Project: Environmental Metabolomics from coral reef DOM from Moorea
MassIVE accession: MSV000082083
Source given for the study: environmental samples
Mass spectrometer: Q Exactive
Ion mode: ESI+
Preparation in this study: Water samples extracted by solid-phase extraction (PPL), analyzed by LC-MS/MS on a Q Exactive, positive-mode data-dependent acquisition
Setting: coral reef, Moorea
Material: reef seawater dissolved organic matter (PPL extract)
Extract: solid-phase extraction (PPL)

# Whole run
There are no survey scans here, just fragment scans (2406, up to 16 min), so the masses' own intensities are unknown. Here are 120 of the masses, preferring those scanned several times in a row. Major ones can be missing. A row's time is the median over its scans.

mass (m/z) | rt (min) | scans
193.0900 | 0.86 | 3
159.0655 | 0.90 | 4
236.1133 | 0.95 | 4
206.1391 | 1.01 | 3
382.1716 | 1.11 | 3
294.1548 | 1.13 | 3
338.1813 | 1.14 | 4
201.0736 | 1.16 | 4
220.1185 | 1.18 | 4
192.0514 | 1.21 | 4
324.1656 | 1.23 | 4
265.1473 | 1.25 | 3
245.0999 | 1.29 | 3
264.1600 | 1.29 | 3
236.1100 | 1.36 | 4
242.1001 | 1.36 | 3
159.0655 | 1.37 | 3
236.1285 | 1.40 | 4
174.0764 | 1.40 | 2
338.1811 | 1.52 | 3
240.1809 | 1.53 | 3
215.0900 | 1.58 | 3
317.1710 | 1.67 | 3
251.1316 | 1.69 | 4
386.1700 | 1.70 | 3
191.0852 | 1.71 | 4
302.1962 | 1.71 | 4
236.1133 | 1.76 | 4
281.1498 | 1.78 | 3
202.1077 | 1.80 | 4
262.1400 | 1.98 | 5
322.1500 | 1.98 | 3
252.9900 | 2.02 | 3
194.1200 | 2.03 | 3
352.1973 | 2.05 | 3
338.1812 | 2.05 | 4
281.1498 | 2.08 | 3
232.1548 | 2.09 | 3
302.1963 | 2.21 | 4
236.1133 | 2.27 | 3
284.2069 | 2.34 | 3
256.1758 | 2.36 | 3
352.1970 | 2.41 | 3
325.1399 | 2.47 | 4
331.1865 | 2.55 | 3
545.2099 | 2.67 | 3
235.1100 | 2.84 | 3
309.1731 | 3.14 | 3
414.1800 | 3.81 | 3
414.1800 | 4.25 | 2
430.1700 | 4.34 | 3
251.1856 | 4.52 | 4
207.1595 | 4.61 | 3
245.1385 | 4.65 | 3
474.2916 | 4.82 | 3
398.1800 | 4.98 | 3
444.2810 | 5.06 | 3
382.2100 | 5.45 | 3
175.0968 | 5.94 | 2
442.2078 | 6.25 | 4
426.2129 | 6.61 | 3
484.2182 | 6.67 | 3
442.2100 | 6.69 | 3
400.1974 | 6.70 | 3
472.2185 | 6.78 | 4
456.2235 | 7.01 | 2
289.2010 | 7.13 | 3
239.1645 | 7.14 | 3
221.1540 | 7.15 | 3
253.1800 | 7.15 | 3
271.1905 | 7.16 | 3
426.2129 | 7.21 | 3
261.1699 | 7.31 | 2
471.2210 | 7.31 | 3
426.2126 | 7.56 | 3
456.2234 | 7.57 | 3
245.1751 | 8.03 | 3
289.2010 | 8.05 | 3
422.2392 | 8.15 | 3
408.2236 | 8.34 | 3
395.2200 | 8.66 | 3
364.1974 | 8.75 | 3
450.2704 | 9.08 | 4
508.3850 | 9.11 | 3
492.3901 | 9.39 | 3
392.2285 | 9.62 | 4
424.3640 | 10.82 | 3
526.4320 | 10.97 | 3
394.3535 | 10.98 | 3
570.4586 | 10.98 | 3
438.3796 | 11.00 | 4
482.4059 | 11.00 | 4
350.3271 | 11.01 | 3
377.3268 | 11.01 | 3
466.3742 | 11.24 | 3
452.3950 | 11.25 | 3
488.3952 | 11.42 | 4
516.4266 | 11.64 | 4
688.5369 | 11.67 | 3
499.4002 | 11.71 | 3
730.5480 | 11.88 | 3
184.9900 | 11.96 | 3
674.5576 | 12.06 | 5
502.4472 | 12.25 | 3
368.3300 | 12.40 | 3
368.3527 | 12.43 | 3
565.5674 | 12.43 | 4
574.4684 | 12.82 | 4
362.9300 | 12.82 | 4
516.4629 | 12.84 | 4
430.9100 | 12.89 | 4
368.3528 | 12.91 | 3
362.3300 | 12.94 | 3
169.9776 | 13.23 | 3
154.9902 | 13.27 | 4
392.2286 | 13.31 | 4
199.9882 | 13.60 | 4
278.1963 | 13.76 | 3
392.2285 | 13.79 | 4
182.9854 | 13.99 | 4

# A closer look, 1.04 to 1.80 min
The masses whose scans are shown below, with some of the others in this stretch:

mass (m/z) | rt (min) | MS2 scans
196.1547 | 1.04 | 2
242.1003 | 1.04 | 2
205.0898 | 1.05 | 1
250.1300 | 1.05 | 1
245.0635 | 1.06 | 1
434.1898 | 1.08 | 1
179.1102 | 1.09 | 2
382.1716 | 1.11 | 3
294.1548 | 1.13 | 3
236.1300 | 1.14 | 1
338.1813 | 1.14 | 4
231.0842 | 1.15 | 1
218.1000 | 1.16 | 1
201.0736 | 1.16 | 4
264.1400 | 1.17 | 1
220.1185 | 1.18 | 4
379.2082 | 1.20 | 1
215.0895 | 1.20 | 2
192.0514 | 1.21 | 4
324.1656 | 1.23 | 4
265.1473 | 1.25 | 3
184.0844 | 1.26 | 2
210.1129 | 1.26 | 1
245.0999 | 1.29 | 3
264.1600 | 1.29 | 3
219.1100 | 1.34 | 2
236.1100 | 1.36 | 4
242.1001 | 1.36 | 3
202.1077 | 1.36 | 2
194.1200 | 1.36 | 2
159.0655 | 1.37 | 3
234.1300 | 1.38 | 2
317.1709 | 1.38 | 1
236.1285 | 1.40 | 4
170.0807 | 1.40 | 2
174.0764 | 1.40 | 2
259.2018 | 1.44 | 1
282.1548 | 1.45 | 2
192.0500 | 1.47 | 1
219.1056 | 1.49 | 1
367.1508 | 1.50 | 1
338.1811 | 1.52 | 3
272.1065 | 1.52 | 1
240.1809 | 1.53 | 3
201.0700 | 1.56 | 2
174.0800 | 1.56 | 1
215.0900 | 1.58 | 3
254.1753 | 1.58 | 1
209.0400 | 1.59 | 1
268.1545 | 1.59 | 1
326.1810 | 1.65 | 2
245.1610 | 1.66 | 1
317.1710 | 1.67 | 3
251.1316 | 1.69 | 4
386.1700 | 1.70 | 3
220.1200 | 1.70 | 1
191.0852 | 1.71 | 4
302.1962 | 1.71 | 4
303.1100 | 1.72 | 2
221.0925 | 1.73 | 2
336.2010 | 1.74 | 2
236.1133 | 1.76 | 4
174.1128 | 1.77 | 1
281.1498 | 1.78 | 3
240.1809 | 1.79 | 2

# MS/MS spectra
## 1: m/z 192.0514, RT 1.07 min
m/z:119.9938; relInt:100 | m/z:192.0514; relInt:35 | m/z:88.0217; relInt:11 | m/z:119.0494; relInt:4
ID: Likely formula C7H13NOS2 ([M+H]+, ion C7H14NOS2+). This scan alone may not settle the call. (p = 0.72).
Peak formulas, by exact mass: 88.0217 C3H6NS+ (loss of C4H8OS) | 119.9938 C3H6NS2+ (loss of C4H8O) | 192.0514 precursor

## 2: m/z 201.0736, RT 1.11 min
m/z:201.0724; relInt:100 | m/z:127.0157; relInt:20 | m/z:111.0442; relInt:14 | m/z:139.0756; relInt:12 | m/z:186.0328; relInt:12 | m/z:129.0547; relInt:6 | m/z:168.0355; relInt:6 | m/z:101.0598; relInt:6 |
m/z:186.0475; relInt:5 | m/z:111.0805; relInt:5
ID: Best ion formula, uncertain: C7H14NaO5+. This scan alone may not settle the call.

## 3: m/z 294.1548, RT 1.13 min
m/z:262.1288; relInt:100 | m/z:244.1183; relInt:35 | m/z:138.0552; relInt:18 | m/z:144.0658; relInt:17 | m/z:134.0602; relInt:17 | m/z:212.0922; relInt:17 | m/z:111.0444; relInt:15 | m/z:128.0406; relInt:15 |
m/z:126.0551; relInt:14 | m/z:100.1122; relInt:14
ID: Ion formula C12H24NO7+; adduct and structure open. (p = 1.00). Likely class: Organooxygen compounds.
Peak formulas, by exact mass: 100.1122 C6H14N+ (loss of C6H10O7) | 111.0444 C6H7O2+ | 126.0551 C6H8NO2+ | 134.0602 C8H8NO+ | 138.0552 C7H8NO2+ | 144.0658 C6H10NO3+ (loss of C6H14O4) | 212.0922 C10H14NO4+ | 244.1183 C11H18NO5+ | 262.1288 C11H20NO6+ (loss of CH4O)

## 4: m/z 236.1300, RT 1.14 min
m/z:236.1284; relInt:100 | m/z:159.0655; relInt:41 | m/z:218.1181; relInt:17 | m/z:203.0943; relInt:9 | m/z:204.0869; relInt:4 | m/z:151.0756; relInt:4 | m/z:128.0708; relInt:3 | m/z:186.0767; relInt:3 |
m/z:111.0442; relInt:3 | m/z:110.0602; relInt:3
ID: Likely formula C13H17NO3 ([M+H]+, ion C13H18NO3+).

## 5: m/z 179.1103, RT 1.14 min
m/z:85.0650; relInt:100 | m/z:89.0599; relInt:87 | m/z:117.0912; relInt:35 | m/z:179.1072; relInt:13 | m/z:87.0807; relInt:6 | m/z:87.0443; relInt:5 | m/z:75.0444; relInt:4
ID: Best formula C8H18O2S as [M+H]+; not identified further.
Peak formulas, by exact mass: 85.0650 C5H9O+ | 87.0443 C4H7O2+ | 87.0807 C5H11O+ (loss of C3H8OS) | 117.0912 C6H13O2+ (loss of C2H6S)

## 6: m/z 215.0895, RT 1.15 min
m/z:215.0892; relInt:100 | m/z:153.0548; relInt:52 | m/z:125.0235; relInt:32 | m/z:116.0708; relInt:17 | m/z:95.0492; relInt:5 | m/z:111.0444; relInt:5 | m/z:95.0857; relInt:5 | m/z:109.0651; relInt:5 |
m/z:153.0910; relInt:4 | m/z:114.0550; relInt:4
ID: Best ion formula, uncertain: C8H16NaO5+.

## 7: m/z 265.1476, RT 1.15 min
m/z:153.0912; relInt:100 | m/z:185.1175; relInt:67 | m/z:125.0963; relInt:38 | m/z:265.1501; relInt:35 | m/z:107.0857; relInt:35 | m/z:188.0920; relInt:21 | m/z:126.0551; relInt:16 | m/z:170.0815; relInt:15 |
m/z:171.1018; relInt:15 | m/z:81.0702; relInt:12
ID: Candidate ion formulas, none certain: C12H25O4S+, score 0.31. Low-mass fragments fit 107.0857 C8H11+, 81.0702 C6H9+.

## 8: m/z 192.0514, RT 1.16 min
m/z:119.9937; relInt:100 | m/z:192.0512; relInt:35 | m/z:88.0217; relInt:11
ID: Likely formula C7H13NOS2 ([M+H]+, ion C7H14NOS2+). This scan alone may not settle the call. (p = 0.72).
Peak formulas, by exact mass: 88.0217 C3H6NS+ (loss of C4H8OS) | 119.9937 C3H6NS2+ (loss of C4H8O) | 192.0512 precursor

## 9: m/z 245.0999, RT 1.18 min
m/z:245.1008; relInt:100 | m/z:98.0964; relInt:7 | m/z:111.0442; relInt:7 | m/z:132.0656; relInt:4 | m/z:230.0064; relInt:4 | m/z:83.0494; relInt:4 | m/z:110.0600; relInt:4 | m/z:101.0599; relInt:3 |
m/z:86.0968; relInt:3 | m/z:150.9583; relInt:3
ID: Low-mass fragments fit 110.0600 C6H8NO+, 101.0599 C5H9O2+, 98.0964 C6H12N+, 86.0968 C5H12N+, 83.0494 C5H7O+. Possible markers: 86.0968 (leucine or isoleucine immonium).

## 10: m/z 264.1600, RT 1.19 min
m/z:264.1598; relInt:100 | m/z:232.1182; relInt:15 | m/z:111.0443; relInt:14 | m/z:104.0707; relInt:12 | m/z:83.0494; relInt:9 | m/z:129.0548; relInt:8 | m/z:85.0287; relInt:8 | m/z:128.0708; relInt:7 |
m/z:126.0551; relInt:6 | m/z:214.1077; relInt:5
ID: Ion formula C15H22NO3+; adduct and structure open. (p = 1.00).
Peak formulas, by exact mass: 83.0494 C5H7O+ (loss of C10H15NO2) | 85.0287 C4H5O2+ (loss of C11H17NO) | 104.0707 C4H10NO2+ (loss of C11H12O) | 111.0443 C6H7O2+ (loss of C9H15NO) | 126.0551 C6H8NO2+ (loss of C9H14O) | 128.0708 C6H10NO2+ (loss of C9H12O) | 129.0548 C6H9O3+ (loss of C9H13N) | 264.1598 precursor

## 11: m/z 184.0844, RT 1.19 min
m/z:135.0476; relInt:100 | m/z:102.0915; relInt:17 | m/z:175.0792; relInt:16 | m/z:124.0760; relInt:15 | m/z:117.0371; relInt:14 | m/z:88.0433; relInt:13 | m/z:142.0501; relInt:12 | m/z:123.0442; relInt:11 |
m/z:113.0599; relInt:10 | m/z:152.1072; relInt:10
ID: Low-mass fragments fit 142.0501 C6H8NO3+, 124.0760 C7H10NO+, 123.0442 C7H7O2+, 113.0599 C6H9O2+, 102.0915 C5H12NO+.

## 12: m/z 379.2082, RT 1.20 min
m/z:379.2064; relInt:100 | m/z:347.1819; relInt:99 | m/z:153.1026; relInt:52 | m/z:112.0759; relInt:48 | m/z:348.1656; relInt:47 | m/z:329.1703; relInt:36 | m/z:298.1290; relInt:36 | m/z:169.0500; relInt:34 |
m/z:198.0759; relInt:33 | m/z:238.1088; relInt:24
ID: Ion formula C16H31N2O8+; adduct and structure open. This ion alone may not settle the call. (p = 0.94).
Peak formulas, by exact mass: 112.0759 C6H10NO+ | 153.1026 C8H13N2O+ | 169.0500 C8H9O4+ | 198.0759 C9H12NO4+ | 298.1290 C14H20NO6+ | 329.1703 C15H25N2O6+ | 347.1819 C15H27N2O7+ (loss of CH4O) | 348.1656 C15H26NO8+ (loss of CH5N) | 379.2064 precursor

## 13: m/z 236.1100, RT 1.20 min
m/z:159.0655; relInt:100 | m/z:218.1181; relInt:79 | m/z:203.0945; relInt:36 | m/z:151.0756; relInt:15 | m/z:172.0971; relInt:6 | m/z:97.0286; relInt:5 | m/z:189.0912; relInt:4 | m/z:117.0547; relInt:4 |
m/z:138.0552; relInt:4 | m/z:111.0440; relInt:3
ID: No confident match or formula.

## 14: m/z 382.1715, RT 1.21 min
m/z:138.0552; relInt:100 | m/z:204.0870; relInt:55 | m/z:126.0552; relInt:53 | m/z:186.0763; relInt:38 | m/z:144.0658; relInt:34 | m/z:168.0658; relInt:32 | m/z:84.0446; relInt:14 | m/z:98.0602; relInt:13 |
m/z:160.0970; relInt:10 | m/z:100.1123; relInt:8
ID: Likely formula C15H27NO10 ([M+H]+, ion C15H28NO10+). (p = 0.97).
Peak formulas, by exact mass: 84.0446 C4H6NO+ | 98.0602 C5H8NO+ | 100.1123 C6H14N+ | 126.0552 C6H8NO2+ | 138.0552 C7H8NO2+ | 144.0658 C6H10NO3+ | 160.0970 C7H14NO3+ | 168.0658 C8H10NO3+ | 186.0763 C8H12NO4+ (loss of C7H16O6) | 204.0870 C8H14NO5+ (loss of C7H14O5)

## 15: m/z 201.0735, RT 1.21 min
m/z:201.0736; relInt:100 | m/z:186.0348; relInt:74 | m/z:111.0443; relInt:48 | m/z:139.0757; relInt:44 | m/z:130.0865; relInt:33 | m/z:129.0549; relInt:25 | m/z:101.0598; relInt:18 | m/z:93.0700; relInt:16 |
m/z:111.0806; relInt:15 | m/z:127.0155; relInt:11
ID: Ion formula C7H14NaO5+; adduct and structure open. This scan alone may not settle the call.

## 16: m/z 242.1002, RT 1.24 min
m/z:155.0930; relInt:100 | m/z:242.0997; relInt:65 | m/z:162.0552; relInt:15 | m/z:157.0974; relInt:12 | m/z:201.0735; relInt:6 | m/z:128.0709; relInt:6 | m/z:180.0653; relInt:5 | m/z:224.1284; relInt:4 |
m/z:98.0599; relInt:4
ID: Best ion formula, uncertain: C9H17NNaO5+. This scan alone may not settle the call.

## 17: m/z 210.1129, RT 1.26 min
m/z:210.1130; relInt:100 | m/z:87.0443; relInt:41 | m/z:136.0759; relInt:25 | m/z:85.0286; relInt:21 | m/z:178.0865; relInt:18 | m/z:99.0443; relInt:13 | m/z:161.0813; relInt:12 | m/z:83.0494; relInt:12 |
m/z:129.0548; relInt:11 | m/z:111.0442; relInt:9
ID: Ion formula C11H16NO3+; adduct and structure open. (p = 0.99).
Peak formulas, by exact mass: 83.0494 C5H7O+ (loss of C6H9NO2) | 85.0286 C4H5O2+ (loss of C7H11NO) | 87.0443 C4H7O2+ (loss of C7H9NO) | 99.0443 C5H7O2+ (loss of C6H9NO) | 111.0442 C6H7O2+ (loss of C5H9NO) | 129.0548 C6H9O3+ (loss of C5H7N) | 136.0759 C8H10NO+ (loss of C3H6O2) | 178.0865 C10H12NO2+ (loss of CH4O) | 210.1130 precursor

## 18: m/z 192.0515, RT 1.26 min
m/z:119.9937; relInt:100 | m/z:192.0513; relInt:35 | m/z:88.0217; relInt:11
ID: Likely formula C7H13NOS2 ([M+H]+, ion C7H14NOS2+). This scan alone may not settle the call. (p = 0.72).
Peak formulas, by exact mass: 88.0217 C3H6NS+ (loss of C4H8OS) | 119.9937 C3H6NS2+ (loss of C4H8O) | 192.0513 precursor

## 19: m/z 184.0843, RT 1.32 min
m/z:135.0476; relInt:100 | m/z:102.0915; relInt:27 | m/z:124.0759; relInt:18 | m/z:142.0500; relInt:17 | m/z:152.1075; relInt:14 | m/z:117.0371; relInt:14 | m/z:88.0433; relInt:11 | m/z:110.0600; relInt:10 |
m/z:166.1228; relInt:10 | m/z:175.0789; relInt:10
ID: Low-mass fragments fit 142.0500 C6H8NO3+, 124.0759 C7H10NO+, 110.0600 C6H8NO+, 102.0915 C5H12NO+.

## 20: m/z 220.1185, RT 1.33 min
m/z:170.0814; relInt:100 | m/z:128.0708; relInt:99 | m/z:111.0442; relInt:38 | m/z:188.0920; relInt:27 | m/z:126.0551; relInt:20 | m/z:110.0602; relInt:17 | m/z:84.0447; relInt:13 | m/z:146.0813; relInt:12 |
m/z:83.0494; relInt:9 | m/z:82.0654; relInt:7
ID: Ion formula C9H18NO5+; adduct and structure open. (p = 1.00).
Peak formulas, by exact mass: 82.0654 C5H8N+ (loss of C4H10O5) | 83.0494 C5H7O+ (loss of C4H11NO4) | 84.0447 C4H6NO+ (loss of C5H12O4) | 110.0602 C6H8NO+ | 111.0442 C6H7O2+ | 126.0551 C6H8NO2+ | 128.0708 C6H10NO2+ (loss of C3H8O3) | 146.0813 C6H12NO3+ (loss of C3H6O2) | 170.0814 C8H12NO3+ | 188.0920 C8H14NO4+ (loss of CH4O)

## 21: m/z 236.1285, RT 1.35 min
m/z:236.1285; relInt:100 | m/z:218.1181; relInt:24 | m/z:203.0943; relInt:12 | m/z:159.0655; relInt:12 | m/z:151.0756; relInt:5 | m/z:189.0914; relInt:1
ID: Ion formula C13H18NO3+; adduct and structure open. (p = 0.99).
Peak formulas, by exact mass: 151.0756 C9H11O2+ (loss of C4H7NO) | 189.0914 C12H13O2+ (loss of CH5NO) | 203.0943 C12H13NO2+• | 218.1181 C13H16NO2+ (loss of H2O) | 236.1285 precursor

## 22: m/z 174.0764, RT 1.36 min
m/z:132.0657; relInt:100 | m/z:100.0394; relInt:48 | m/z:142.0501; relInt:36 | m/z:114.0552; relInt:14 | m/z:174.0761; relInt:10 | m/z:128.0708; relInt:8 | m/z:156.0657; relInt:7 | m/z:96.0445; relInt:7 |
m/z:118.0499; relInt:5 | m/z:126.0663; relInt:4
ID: Likely formula C7H11NO4 ([M+H]+, ion C7H12NO4+). (p = 0.91).
Peak formulas, by exact mass: 96.0445 C5H6NO+ (loss of C2H6O3) | 100.0394 C4H6NO2+ (loss of C3H6O2) | 114.0552 C5H8NO2+ (loss of C2H4O2) | 118.0499 C4H8NO3+ (loss of C3H4O) | 128.0708 C6H10NO2+ (loss of CH2O2) | 132.0657 C5H10NO3+ (loss of C2H2O) | 142.0501 C6H8NO3+ (loss of CH4O) | 156.0657 C7H10NO3+ (loss of H2O) | 174.0761 precursor

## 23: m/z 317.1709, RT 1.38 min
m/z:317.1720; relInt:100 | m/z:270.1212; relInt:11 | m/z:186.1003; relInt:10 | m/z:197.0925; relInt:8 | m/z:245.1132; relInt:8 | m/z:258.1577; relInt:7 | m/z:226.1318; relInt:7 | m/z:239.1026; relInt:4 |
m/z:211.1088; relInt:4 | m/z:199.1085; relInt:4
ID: Likely formula C14H24N2O6 ([M+H]+, ion C14H25N2O6+). (p = 0.98).
Peak formulas, by exact mass: 197.0925 C9H13N2O3+ (loss of C5H12O3) | 199.1085 C9H15N2O3+ (loss of C5H10O3) | 211.1088 C10H15N2O3+ (loss of C4H10O3) | 226.1318 C11H18N2O3+• | 239.1026 C11H15N2O4+ | 245.1132 C10H17N2O5+ (loss of C4H8O) | 270.1212 C12H18N2O5+• | 317.1720 precursor

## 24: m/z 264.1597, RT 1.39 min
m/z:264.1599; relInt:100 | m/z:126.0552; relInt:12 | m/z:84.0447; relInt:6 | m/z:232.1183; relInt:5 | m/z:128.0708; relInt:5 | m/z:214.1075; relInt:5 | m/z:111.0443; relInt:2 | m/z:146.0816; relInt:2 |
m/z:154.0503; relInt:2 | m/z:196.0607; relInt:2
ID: Ion formula C15H22NO3+; adduct and structure open. (p = 0.97).
Peak formulas, by exact mass: 84.0447 C4H6NO+ (loss of C11H16O2) | 111.0443 C6H7O2+ (loss of C9H15NO) | 126.0552 C6H8NO2+ (loss of C9H14O) | 128.0708 C6H10NO2+ (loss of C9H12O) | 146.0816 C6H12NO3+ (loss of C9H10) | 154.0503 C7H8NO3+ (loss of C8H14) | 264.1599 precursor

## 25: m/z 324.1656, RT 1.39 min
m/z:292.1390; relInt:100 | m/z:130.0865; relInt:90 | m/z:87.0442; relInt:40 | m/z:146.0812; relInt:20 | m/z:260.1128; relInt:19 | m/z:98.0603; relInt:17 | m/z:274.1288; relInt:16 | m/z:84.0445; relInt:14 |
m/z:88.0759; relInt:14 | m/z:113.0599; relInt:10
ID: Likely formula C13H25NO8 ([M+H]+, ion C13H26NO8+). (p = 0.98). Likely class: Organooxygen compounds.
Peak formulas, by exact mass: 84.0445 C4H6NO+ | 87.0442 C4H7O2+ | 88.0759 C4H10NO+ | 98.0603 C5H8NO+ | 113.0599 C6H9O2+ | 130.0865 C6H12NO2+ (loss of C7H14O6) | 146.0812 C6H12NO3+ (loss of C7H14O5) | 260.1128 C11H18NO6+ | 274.1288 C12H20NO6+ | 292.1390 C12H22NO7+ (loss of CH4O)

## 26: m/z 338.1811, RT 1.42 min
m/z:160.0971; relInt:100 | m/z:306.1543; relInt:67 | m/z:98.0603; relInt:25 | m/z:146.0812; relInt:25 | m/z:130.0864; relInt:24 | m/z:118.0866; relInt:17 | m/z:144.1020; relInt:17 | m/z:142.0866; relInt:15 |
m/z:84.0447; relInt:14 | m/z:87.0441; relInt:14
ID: Likely formula C14H27NO8 ([M+H]+, ion C14H28NO8+). (p = 0.98).
Peak formulas, by exact mass: 84.0447 C4H6NO+ | 87.0441 C4H7O2+ | 98.0603 C5H8NO+ | 118.0866 C5H12NO2+ | 130.0864 C6H12NO2+ | 142.0866 C7H12NO2+ (loss of C7H16O6) | 144.1020 C7H14NO2+ (loss of C7H14O6) | 146.0812 C6H12NO3+ (loss of C8H16O5) | 160.0971 C7H14NO3+ (loss of C7H14O5) | 306.1543 C13H24NO7+ (loss of CH4O)

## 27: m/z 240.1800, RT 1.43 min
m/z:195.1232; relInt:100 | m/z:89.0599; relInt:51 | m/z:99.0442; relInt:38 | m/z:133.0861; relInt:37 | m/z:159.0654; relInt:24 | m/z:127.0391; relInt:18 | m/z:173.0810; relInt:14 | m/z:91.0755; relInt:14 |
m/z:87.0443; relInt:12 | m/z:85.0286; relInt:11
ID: Likely formula C10H22O5 ([M+NH4]+, ion C10H26NO5+). (p = 0.91).
Peak formulas, by exact mass: 85.0286 C4H5O2+ | 87.0443 C4H7O2+ | 89.0599 C4H9O2+ | 91.0755 C4H11O2+ (loss of C6H15NO3) | 99.0442 C5H7O2+ | 195.1232 C8H19O5+ (loss of C2H7N)

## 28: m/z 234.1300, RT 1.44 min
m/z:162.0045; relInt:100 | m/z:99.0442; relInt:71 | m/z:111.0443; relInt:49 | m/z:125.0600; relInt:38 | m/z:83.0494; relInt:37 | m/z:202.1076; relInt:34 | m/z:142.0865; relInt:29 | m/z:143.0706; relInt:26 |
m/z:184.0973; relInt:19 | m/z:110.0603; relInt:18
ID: No confident match or formula.

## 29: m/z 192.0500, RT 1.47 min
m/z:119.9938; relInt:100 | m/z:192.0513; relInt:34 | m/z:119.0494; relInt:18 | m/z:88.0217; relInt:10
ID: Likely formula C7H13NOS2 ([M+H]+, ion C7H14NOS2+). (p = 0.77).
Peak formulas, by exact mass: 88.0217 C3H6NS+ (loss of C4H8OS) | 119.9938 C3H6NS2+ (loss of C4H8O) | 192.0513 precursor

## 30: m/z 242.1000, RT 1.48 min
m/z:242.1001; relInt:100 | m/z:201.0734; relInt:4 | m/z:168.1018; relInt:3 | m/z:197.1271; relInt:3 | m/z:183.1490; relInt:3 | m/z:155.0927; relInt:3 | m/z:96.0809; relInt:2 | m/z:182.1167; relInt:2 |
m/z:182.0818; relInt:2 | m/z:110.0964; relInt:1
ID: Best ion formula, uncertain: C9H17NNaO5+. This scan alone may not settle the call. (p = 0.78).
Peak formulas, by exact mass: 96.0809 C6H10N+ (loss of C3H7NaO5) | 110.0964 C7H12N+ (loss of C2H5NaO5) | 168.1018 C9H14NO2+ | 182.0818 C9H12NO3+ | 201.0734 C7H14NaO5+ (loss of C2H3N) | 242.1001 precursor

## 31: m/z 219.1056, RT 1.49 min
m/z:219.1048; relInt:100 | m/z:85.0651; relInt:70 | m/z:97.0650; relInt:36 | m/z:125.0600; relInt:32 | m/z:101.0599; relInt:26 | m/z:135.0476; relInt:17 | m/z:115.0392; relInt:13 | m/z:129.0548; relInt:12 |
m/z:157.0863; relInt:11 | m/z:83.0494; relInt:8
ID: Best ion formula, uncertain: C10H19O3S+. This scan alone may not settle the call. (p = 0.86).
Peak formulas, by exact mass: 83.0494 C5H7O+ (loss of C5H12O2S) | 85.0651 C5H9O+ (loss of C5H10O2S) | 97.0650 C6H9O+ (loss of C4H10O2S) | 101.0599 C5H9O2+ (loss of C5H10OS) | 115.0392 C5H7O3+ (loss of C5H12S) | 125.0600 C7H9O2+ | 129.0548 C6H9O3+ (loss of C4H10S) | 135.0476 C5H11O2S+ (loss of C5H8O) | 157.0863 C8H13O3+ (loss of C2H6S) | 219.1048 precursor

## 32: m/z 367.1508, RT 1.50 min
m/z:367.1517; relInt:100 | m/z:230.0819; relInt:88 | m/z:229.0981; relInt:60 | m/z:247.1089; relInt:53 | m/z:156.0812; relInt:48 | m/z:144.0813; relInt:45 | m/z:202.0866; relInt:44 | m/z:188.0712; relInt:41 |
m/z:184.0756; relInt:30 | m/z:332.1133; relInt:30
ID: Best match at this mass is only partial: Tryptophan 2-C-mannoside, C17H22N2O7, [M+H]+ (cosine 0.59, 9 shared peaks). Candidate ion formulas, none certain: C17H23N2O7+, score 0.93. If right, neutral C17H22N2O7, [M+H]+. Assuming C17H23N2O7+: peaks explained: 332.1133 C17H18NO6+, 247.1089 C13H15N2O3+, 230.0819 C13H12NO3+, 229.0981 C13H13N2O2+, 202.0866 C12H12NO2+, 188.0712 C11H10NO2+, 184.0756 C12H10NO+, 156.0812 C11H10N+, 144.0813 C10H10N+. Precursor loses H2O + NH3 to 332.1133.

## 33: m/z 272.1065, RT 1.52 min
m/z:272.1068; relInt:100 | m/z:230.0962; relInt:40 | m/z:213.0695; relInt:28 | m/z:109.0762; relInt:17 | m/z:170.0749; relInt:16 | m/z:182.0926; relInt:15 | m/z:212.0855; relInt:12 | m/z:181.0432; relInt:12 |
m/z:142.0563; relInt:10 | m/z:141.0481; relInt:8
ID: Likely formula C11H17N3O3S ([M+H]+, ion C11H18N3O3S+). (p = 0.99).
Peak formulas, by exact mass: 109.0762 C6H9N2+ (loss of C5H9NO3S) | 141.0481 C6H9N2S+ (loss of C5H9NO3) | 170.0749 C7H12N3S+ (loss of C4H6O3) | 181.0432 C8H9N2OS+ (loss of C3H9NO2) | 182.0926 C8H12N3O2+ (loss of C3H6OS) | 212.0855 C9H14N3OS+ (loss of C2H4O2) | 213.0695 C9H13N2O2S+ (loss of C2H5NO) | 230.0962 C9H16N3O2S+ (loss of C2H2O) | 272.1068 precursor
Chance of each structure for C11H17N3O3S [M+H]+: 11% COC(=O)C(Cc1c(SC)ncn1C)NC(C)=O (in silico) | 89% none of these

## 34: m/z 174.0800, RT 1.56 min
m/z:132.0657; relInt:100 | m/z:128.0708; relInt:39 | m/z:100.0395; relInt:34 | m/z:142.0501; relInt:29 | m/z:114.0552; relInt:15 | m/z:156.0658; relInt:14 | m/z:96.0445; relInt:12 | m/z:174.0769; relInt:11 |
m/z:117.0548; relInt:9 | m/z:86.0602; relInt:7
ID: No annotation.

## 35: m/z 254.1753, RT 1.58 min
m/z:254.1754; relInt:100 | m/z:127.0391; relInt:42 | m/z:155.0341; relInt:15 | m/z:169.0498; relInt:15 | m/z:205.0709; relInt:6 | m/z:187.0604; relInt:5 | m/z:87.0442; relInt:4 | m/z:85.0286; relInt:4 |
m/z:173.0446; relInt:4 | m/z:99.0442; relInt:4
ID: Best ion formula, uncertain: C14H24NO3+. (p = 0.65).
Peak formulas, by exact mass: 85.0286 C4H5O2+ (loss of C10H19NO) | 87.0442 C4H7O2+ (loss of C10H17NO) | 99.0442 C5H7O2+ (loss of C9H17NO) | 127.0391 C6H7O3+ (loss of C8H17N) | 254.1754 precursor

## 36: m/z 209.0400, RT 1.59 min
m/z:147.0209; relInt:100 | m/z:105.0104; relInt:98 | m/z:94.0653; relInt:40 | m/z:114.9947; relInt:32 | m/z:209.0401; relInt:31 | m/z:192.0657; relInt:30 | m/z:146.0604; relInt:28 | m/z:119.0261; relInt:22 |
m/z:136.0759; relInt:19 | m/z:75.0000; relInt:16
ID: Low-mass fragments fit 94.0653 C6H8N+.

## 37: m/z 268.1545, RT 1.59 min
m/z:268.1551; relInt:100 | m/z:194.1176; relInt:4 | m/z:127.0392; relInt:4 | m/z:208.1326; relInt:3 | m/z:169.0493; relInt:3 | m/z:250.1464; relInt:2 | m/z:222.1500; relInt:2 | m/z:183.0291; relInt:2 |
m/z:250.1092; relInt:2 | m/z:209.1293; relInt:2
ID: Ion formula C14H22NO4+; adduct and structure open. (p = 0.91).
Peak formulas, by exact mass: 127.0392 C6H7O3+ (loss of C8H15NO) | 169.0493 C8H9O4+ (loss of C6H13N) | 194.1176 C11H16NO2+ (loss of C3H6O2) | 208.1326 C12H18NO2+ (loss of C2H4O2) | 222.1500 C13H20NO2+ (loss of CH2O2) | 268.1551 precursor

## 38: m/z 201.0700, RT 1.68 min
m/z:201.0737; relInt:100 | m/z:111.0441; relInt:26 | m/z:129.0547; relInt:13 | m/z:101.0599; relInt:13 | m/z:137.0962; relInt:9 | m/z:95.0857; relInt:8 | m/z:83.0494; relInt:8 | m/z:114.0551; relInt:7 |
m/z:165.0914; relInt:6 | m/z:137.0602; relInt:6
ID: Low-mass fragments fit 165.0914 C10H13O2+, 137.0602 C8H9O2+, 114.0551 C5H8NO2+, 111.0441 C6H7O2+, 101.0599 C5H9O2+, 95.0857 C7H11+, 83.0494 C5H7O+.

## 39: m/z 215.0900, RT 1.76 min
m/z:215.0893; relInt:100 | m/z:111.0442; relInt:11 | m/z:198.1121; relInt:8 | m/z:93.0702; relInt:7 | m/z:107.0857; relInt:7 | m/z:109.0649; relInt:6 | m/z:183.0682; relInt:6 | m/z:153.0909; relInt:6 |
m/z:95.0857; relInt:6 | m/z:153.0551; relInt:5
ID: Likely formula C8H16O5 ([M+Na]+, ion C8H16NaO5+). This scan alone may not settle the call. (p = 0.74).
Peak formulas, by exact mass: 93.0702 C7H9+ | 95.0857 C7H11+ | 107.0857 C8H11+ | 109.0649 C7H9O+ | 111.0442 C6H7O2+ | 215.0893 precursor

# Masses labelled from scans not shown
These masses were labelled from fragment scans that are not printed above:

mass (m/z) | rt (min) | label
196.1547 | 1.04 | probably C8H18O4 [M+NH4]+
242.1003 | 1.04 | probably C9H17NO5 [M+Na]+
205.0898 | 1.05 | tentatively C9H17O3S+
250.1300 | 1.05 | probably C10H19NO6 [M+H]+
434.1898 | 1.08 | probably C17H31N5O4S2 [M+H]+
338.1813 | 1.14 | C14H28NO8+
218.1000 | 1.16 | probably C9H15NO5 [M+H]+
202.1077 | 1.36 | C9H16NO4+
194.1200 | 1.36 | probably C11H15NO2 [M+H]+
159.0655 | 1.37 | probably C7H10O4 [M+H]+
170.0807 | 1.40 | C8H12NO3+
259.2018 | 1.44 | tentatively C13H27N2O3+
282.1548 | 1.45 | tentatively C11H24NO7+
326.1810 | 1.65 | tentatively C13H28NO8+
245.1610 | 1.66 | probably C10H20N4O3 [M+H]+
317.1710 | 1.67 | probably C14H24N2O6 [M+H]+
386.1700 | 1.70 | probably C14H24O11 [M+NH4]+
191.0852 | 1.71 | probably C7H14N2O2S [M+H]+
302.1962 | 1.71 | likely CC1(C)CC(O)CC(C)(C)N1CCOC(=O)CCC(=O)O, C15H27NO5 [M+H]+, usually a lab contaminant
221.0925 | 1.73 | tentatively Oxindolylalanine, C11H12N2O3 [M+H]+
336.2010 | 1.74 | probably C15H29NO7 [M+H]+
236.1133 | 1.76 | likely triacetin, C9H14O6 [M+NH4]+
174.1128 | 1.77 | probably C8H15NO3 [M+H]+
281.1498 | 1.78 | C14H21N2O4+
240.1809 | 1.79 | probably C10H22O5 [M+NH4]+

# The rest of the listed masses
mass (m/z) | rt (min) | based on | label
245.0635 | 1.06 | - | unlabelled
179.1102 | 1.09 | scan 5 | probably C8H18O2S [M+H]+
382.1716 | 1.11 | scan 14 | probably C15H27NO10 [M+H]+
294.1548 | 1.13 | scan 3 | C12H24NO7+
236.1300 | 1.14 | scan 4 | probably C13H17NO3 [M+H]+
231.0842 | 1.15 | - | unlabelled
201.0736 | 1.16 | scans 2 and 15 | tentatively C7H14NaO5+
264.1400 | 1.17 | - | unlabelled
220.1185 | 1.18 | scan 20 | C9H18NO5+
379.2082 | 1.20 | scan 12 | probably C16H31N2O8+
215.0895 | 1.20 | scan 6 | tentatively C8H16NaO5+
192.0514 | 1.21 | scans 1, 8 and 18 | probably C7H13NOS2 [M+H]+
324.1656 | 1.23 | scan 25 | probably C13H25NO8 [M+H]+
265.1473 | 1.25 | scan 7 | unlabelled
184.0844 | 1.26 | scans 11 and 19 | unlabelled
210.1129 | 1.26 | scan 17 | C11H16NO3+
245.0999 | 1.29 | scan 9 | unlabelled
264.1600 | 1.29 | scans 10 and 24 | C15H22NO3+
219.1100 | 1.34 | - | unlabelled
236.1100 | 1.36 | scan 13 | unlabelled
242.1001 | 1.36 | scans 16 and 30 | tentatively C9H17NNaO5+
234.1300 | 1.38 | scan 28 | unlabelled
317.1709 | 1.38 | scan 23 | probably C14H24N2O6 [M+H]+
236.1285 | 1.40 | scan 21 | C13H18NO3+
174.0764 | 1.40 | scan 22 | probably C7H11NO4 [M+H]+
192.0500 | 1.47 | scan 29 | probably C7H13NOS2 [M+H]+
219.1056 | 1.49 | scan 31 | tentatively C10H19O3S+
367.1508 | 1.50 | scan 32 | unlabelled
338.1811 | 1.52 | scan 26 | probably C14H27NO8 [M+H]+
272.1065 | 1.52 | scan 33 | probably C11H17N3O3S [M+H]+
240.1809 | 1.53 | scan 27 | probably C10H22O5 [M+NH4]+
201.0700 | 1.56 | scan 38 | unlabelled
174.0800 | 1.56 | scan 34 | unlabelled
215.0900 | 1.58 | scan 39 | probably C8H16O5 [M+Na]+
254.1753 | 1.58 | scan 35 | tentatively C14H24NO3+
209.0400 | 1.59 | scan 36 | unlabelled
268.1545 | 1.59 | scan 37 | C14H22NO4+
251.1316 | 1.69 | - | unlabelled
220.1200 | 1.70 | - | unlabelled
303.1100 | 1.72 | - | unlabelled